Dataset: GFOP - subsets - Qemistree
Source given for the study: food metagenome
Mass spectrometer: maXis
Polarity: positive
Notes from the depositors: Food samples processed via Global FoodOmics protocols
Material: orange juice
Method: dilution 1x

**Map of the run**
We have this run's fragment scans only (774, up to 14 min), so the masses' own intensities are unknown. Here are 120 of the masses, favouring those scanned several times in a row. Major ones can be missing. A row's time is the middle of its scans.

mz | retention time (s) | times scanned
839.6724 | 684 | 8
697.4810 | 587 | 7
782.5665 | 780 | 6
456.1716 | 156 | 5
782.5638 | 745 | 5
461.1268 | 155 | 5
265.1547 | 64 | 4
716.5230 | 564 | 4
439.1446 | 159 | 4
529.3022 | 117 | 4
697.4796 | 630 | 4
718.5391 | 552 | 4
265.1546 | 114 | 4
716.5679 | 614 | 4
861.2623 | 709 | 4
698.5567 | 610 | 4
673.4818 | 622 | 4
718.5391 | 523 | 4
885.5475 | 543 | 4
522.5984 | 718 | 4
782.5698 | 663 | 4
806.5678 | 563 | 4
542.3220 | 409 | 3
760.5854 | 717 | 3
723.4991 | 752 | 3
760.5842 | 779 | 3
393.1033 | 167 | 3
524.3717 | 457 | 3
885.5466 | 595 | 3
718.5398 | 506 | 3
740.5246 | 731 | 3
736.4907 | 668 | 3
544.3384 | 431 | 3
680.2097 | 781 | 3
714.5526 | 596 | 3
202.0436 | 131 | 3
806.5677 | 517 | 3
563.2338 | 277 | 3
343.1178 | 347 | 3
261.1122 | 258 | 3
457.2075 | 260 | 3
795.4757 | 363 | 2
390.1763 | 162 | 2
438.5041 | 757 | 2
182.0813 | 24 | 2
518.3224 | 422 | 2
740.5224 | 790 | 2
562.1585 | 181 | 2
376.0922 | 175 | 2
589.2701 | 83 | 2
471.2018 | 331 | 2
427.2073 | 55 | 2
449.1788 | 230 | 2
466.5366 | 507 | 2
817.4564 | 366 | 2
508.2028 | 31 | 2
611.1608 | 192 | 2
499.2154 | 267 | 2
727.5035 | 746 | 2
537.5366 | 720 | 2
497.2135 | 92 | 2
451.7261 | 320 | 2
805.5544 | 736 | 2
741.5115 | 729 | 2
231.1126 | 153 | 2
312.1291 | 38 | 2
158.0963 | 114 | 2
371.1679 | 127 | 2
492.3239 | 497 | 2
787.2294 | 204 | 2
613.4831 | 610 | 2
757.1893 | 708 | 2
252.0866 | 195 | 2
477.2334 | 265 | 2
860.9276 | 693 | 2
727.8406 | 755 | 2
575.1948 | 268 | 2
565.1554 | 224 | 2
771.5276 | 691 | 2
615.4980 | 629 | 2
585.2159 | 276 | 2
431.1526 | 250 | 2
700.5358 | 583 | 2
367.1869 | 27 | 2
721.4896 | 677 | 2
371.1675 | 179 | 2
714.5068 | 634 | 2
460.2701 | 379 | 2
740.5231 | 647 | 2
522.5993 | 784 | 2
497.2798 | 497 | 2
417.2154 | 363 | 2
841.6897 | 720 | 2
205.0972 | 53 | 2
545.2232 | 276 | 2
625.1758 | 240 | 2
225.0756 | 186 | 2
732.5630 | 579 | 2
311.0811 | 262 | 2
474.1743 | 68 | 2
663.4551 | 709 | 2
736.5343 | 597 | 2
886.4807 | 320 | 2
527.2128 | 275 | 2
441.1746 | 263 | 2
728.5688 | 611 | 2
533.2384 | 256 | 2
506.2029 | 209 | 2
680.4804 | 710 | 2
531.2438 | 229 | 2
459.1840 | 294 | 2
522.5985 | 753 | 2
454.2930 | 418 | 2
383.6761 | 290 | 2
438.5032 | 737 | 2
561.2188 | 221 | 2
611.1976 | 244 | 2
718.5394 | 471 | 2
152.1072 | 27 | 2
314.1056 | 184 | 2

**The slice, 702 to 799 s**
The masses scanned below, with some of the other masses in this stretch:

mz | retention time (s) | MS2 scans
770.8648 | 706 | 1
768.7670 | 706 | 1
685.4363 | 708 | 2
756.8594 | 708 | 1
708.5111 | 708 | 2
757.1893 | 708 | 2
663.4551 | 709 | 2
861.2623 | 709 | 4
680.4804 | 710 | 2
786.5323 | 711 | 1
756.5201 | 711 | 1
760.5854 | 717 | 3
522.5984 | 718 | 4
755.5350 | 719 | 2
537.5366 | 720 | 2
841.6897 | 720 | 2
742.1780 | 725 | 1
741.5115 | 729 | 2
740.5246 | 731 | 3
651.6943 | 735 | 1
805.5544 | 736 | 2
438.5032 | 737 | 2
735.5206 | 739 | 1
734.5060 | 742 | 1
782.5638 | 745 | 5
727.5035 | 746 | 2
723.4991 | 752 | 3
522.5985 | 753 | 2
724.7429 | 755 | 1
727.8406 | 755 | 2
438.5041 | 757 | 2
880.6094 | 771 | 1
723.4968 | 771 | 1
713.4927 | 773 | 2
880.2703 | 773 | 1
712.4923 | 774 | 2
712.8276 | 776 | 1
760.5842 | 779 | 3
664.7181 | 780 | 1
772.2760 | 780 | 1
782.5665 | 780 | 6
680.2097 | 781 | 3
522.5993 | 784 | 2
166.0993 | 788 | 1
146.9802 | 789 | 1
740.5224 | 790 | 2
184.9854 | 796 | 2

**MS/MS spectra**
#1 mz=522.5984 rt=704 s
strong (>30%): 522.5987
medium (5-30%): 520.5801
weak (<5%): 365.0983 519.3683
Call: Ion formula C36H76N+; adduct and structure open.

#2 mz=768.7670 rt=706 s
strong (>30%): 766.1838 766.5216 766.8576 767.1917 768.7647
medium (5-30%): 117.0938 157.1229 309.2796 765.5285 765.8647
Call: Small ions: 157.1229 C9H17O2+.

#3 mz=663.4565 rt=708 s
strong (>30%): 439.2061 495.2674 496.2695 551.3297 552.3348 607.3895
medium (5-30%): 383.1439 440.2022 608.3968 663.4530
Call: C42H63O4P, seen as [M+H]+. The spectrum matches Tris(2,4-di-tert-butylphenyl)phosphate, CC(C)(C)c1ccc(OP(=O)(Oc2ccc(C(C)(C)C)cc2C(C)(C)C)Oc2ccc(C(C)(C)C)cc2C(C)(C)C)c(C(C)(C)C)c1 (MSI level 2). (Organic acids and derivatives > Organic phosphoric acids and derivatives).
Fragment ions:
495.2674: C30H40O4P+ loss of C12H24
551.3297: C34H48O4P+ loss of C8H16
607.3895: C38H56O4P+ loss of C4H8
608.3968: C38H57O4P+•
663.4530: C42H64O4P+ (precursor)

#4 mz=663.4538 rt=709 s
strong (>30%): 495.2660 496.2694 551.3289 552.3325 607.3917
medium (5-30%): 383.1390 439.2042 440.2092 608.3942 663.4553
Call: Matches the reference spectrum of Tris(2,4-di-tert-butylphenyl)phosphate. Formula C42H63O4P, ion [M+H]+, structure CC(C)(C)c1ccc(OP(=O)(Oc2ccc(C(C)(C)C)cc2C(C)(C)C)Oc2ccc(C(C)(C)C)cc2C(C)(C)C)c(C(C)(C)C)c1. Stereochemistry is not determined. (Organic acids and derivatives / Organic phosphoric acids and derivatives).
Fragment ions:
439.2042: C26H32O4P+
495.2660: C30H40O4P+ loss of C12H24
551.3289: C34H48O4P+ loss of C8H16
607.3917: C38H56O4P+ loss of C4H8
663.4553: C42H64O4P+ (precursor)

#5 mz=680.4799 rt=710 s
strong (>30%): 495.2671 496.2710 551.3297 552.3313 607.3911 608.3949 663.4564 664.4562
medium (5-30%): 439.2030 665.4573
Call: Comes out with scan 3, and together they fit one molecule, C42H63O4P, as [M+H]+ there and [M+NH4]+ here. [M+NH4]+ of C42H63O4P, probably Tris(2,4-di-tert-butylphenyl)phosphate, CC(C)(C)c1ccc(OP(=O)(Oc2ccc(C(C)(C)C)cc2C(C)(C)C)Oc2ccc(C(C)(C)C)cc2C(C)(C)C)c(C(C)(C)C)c1. Likely class: Organic phosphoric acids and derivatives.
Ranked candidates for C42H63O4P [M+NH4]+:
Tris(2,4-di-tert-butylphenyl)phosphate, CC(C)(C)c1ccc(OP(=O)(Oc2ccc(C(C)(C)C)cc2C(C)(C)C)Oc2ccc(C(C)(C)C)cc2C(C)(C)C)c(C(C)(C)C)c1 0.80
other 0.20
Fragment ions:
439.2030: C26H32O4P+
495.2671: C30H40O4P+ loss of C12H27N
551.3297: C34H48O4P+ loss of C8H19N
607.3911: C38H56O4P+ loss of C4H11N
663.4564: C42H64O4P+ loss of NH3

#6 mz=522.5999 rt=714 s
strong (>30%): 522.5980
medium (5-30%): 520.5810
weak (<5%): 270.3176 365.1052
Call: Ion formula C36H76N+; adduct and structure open. A better scan would help confirm this.

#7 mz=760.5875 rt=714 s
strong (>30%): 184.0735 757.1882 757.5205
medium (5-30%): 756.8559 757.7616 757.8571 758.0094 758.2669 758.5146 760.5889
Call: Lipid: PC 34:1 (C42H82NO8P, [M+H]+).
Fragment ions:
184.0735: C5H15NO4P+
760.5889: C42H83NO8P+ (precursor)

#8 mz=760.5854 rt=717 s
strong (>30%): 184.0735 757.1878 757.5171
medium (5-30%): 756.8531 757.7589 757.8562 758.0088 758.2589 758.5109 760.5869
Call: PC 34:1, C42H82NO8P, [M+H]+; phosphatidylcholine by its class-specific fragments. Sum composition; the individual chains are not resolved.
Fragment ions:
184.0735: C5H15NO4P+
760.5869: C42H83NO8P+ (precursor)

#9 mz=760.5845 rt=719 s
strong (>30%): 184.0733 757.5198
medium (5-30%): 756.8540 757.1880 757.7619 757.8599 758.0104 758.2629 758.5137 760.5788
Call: Lipid: PC 34:1 (C42H82NO8P, [M+H]+).
Fragment ions:
184.0733: C5H15NO4P+
760.5788: C42H83NO8P+ (precursor)

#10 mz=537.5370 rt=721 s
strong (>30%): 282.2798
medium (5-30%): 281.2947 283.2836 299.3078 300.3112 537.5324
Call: Best ion formula, uncertain: C34H69N2O2+. A better scan would help confirm this.
Ranked candidates for C34H68N2O2 [M+H]+:
N-[2-(hexadecanoylamino)ethyl]hexadecanamide, CCCCCCCCCCCCCCCC(=O)NCCNC(=O)CCCCCCCCCCCCCCC 0.35
other 0.65
Fragment ions:
281.2947: C18H37N2+
282.2798: C18H36NO+
537.5324: C34H69N2O2+ (precursor)

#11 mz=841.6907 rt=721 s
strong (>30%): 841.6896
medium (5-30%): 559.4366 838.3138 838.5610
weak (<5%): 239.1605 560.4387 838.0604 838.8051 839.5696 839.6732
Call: Unassigned.

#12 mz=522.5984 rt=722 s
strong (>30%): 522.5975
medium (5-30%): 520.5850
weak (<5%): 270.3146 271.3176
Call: Best ion formula, uncertain: C36H76N+.

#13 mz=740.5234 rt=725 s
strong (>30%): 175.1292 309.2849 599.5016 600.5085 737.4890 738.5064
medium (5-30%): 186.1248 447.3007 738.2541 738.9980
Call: Fragments are those of a phosphatidylethanolamine. Mass fits PE 36:4, C41H74NO8P, as [M+H]+. Only the total of carbons and double bonds is known.
Fragment ions:
447.3007: C27H44O3P+
599.5016: C39H67O4+ loss of C2H8NO4P

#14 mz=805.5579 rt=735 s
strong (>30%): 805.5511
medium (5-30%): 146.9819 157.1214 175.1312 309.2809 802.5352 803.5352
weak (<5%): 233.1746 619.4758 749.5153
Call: Best ion formula, uncertain: C44H80NNaO8P+. What was isolated is the M+1 isotope of that ion.

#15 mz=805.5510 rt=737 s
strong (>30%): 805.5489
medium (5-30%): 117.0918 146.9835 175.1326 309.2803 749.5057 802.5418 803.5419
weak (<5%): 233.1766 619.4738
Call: Best ion formula, uncertain: C44H80NNaO8P+. What was isolated is the M+1 isotope of that ion.

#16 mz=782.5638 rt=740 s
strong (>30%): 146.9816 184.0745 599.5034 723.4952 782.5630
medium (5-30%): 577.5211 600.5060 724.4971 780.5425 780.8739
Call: Ion formula C42H82NNaO8P+; adduct and structure open. Likely class: Glycerophospholipids. A better scan would help confirm this.
Fragment ions:
146.9816: C2H5NaO4P+
577.5211: C37H69O4+
723.4952: C39H73NaO8P+ loss of C3H9N
782.5630: C42H82NNaO8P+ (precursor)

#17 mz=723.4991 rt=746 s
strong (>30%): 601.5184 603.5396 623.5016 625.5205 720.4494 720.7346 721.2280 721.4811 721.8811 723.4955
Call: Precursor loses H3PO4 to 625.5205.

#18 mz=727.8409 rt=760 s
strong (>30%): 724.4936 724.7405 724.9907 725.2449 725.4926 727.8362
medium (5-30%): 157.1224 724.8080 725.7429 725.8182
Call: Small ions: 157.1224 C9H17O2+.

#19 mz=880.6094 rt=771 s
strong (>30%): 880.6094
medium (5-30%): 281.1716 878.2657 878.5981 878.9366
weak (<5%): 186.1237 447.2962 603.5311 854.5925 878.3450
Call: Unassigned.

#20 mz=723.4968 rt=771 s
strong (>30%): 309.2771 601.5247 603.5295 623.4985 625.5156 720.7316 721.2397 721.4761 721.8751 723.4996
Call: Best ion formula, uncertain: C39H73NaO8P+. A better scan would help confirm this.

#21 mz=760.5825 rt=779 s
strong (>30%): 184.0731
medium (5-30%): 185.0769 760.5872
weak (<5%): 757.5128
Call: Fragments are those of a phosphatidylcholine. Mass fits PC 34:1, C42H82NO8P, as [M+H]+. Only the total of carbons and double bonds is known.
Fragment ions:
184.0731: C5H15NO4P+
760.5872: C42H83NO8P+ (precursor)

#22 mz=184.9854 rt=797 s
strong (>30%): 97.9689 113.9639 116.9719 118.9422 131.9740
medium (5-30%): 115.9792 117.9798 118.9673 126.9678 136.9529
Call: Reads as inorganic or metal-containing ion.

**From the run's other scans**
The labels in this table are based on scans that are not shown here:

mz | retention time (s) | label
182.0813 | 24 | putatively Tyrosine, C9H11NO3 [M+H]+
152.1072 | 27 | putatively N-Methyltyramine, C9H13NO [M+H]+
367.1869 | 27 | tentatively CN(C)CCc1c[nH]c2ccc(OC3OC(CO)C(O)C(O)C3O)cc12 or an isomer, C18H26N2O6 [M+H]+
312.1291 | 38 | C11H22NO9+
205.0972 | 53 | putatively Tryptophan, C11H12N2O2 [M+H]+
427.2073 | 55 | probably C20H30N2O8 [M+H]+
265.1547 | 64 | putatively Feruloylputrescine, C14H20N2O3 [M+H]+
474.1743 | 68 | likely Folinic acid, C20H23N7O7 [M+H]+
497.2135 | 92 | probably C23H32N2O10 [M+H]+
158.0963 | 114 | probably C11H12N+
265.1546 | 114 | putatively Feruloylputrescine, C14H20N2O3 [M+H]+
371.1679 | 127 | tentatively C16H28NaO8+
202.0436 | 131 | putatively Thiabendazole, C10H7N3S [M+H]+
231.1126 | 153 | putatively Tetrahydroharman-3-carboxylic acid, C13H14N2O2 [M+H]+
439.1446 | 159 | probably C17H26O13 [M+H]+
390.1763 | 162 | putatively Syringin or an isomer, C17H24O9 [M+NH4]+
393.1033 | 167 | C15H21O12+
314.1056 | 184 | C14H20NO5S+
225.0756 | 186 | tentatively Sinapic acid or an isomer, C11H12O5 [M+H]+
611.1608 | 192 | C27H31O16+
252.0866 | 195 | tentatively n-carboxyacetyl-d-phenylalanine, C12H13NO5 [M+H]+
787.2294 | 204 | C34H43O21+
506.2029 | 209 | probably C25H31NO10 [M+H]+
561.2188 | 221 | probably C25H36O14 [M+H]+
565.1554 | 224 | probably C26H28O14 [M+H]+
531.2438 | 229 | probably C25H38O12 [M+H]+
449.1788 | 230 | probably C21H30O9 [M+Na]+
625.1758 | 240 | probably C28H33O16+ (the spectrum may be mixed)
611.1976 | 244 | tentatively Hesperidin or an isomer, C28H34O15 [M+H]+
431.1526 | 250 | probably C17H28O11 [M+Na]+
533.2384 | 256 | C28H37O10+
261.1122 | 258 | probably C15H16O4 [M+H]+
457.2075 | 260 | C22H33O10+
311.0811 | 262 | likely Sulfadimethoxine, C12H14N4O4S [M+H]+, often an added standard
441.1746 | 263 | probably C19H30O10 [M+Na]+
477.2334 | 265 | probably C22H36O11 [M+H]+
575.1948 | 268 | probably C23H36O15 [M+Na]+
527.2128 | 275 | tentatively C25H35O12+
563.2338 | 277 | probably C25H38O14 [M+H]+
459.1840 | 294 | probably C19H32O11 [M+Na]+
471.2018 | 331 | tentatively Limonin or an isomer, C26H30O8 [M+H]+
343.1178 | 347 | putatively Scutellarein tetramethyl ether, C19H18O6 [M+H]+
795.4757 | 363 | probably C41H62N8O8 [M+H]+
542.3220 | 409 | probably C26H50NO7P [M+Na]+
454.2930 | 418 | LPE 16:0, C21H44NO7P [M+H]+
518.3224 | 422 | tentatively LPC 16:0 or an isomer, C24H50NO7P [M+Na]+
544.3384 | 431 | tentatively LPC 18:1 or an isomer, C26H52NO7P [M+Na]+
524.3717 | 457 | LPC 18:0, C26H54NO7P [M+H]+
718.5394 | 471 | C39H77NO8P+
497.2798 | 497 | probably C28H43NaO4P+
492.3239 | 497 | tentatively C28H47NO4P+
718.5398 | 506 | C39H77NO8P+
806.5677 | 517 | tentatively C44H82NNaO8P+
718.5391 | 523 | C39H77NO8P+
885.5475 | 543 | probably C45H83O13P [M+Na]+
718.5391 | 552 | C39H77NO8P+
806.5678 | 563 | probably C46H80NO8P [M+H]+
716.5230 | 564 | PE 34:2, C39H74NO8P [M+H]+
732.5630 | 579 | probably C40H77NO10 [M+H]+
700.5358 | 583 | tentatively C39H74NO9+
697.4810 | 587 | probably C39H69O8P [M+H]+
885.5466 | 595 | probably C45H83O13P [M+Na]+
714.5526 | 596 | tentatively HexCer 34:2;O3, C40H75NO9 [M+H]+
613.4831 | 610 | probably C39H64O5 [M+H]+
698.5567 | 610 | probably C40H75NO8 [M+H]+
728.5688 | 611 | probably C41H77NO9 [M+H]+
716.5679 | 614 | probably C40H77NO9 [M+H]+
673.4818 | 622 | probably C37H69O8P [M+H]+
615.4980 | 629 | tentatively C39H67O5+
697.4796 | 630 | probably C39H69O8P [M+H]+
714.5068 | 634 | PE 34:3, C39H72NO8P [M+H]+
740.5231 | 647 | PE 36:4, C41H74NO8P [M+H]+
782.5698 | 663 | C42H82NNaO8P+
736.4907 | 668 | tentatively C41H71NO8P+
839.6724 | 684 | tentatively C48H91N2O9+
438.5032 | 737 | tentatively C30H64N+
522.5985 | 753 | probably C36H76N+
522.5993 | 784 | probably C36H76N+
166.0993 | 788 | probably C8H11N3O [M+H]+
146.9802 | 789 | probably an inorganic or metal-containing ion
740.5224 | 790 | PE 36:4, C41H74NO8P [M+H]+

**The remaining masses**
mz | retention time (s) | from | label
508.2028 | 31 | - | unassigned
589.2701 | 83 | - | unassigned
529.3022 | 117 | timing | probably [2M+H]+ of the molecule that gives 265.1546 (putatively Feruloylputrescine)
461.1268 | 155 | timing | probably [M+Na]+ of the molecule that gives 439.1446 (C17H26O13)
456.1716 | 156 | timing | probably [M+NH4]+ of the molecule that gives 439.1446 (C17H26O13)
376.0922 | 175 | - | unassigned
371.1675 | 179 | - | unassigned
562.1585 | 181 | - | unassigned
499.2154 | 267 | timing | probably [M+Na]+ of the molecule that gives 477.2334 (C22H36O11)
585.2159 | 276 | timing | probably [M+Na]+ of the molecule that gives 563.2338 (C25H38O14)
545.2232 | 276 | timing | probably [M+H-H2O]+ of the molecule that gives 563.2338 (C25H38O14)
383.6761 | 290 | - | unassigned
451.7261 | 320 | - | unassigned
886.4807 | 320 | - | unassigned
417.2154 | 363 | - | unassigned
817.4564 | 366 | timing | probably [M+Na]+ of the molecule that gives 795.4757 (C41H62N8O8)
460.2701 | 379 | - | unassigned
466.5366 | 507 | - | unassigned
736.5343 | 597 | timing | probably [M+Na]+ of the molecule that gives 714.5526 (tentatively HexCer 34:2;O3)
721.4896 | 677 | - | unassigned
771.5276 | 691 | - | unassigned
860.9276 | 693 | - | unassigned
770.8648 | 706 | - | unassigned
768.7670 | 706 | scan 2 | unassigned
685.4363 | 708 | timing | probably [M+Na]+ of the molecule that gives 663.4551 (putatively Tris(2,4-di-tert-butylphenyl)phosphate), usually a lab contaminant
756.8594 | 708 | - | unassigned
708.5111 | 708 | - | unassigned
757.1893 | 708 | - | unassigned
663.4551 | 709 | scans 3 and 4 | putatively Tris(2,4-di-tert-butylphenyl)phosphate, C42H63O4P [M+H]+, usually a lab contaminant
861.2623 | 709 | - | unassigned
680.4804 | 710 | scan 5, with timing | probably [M+NH4]+ of the molecule that gives 663.4551 (putatively Tris(2,4-di-tert-butylphenyl)phosphate), usually a lab contaminant
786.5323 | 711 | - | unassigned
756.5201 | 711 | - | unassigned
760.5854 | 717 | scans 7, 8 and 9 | PC 34:1, C42H82NO8P [M+H]+
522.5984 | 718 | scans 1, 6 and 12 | probably C36H76N+
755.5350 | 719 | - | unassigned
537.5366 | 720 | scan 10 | tentatively C34H69N2O2+
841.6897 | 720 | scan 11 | unassigned
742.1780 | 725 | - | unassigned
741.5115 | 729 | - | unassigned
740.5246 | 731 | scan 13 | PE 36:4, C41H74NO8P [M+H]+
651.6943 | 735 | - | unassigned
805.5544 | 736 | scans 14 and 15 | perhaps an isotope peak of C44H80NNaO8P+
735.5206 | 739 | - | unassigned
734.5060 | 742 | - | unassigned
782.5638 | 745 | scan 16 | probably C42H82NNaO8P+
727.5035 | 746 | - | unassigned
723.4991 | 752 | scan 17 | unassigned
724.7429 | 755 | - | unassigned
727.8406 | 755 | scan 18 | unassigned
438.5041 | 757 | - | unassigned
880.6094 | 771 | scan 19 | unassigned
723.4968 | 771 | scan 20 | tentatively C39H73NaO8P+
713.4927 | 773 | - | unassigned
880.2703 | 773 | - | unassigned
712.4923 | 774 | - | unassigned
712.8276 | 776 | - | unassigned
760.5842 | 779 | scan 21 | PC 34:1, C42H82NO8P [M+H]+
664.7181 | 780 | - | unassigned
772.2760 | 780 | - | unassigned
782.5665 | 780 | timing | probably [M+Na]+ of the molecule that gives 760.5842 (PC 34:1)
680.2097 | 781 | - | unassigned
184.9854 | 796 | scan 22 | probably an inorganic or metal-containing ion

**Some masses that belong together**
- At 114 s, 2 masses probably come from one molecule, putatively Feruloylputrescine (C14H20N2O3): 265.1546 [M+H]+ and 529.3022 [2M+H]+.
- At 159 s, 3 masses probably come from one molecule, C17H26O13: 439.1446 [M+H]+, 461.1268 [M+Na]+ and 456.1716 [M+NH4]+.
- At 265 s, 2 masses probably come from one molecule, C22H36O11: 477.2334 [M+H]+ and 499.2154 [M+Na]+.
- At 277 s, 3 masses probably come from one molecule, C25H38O14: 563.2338 [M+H]+, 585.2159 [M+Na]+ and 545.2232 [M+H-H2O]+.
- At 363 s, 2 masses probably come from one molecule, C41H62N8O8: 795.4757 [M+H]+ and 817.4564 [M+Na]+.
- At 596 s, 2 masses probably come from one molecule, tentatively HexCer 34:2;O3 (C40H75NO9): 714.5526 [M+H]+ and 736.5343 [M+Na]+.
- At 709 s, 3 masses probably come from one molecule, putatively Tris(2,4-di-tert-butylphenyl)phosphate (C42H63O4P), usually a lab contaminant: 663.4551 [M+H]+, 685.4363 [M+Na]+ and 680.4804 [M+NH4]+.
- At 779 s, 2 masses probably come from one molecule, PC 34:1 (C42H82NO8P): 760.5842 [M+H]+ and 782.5665 [M+Na]+.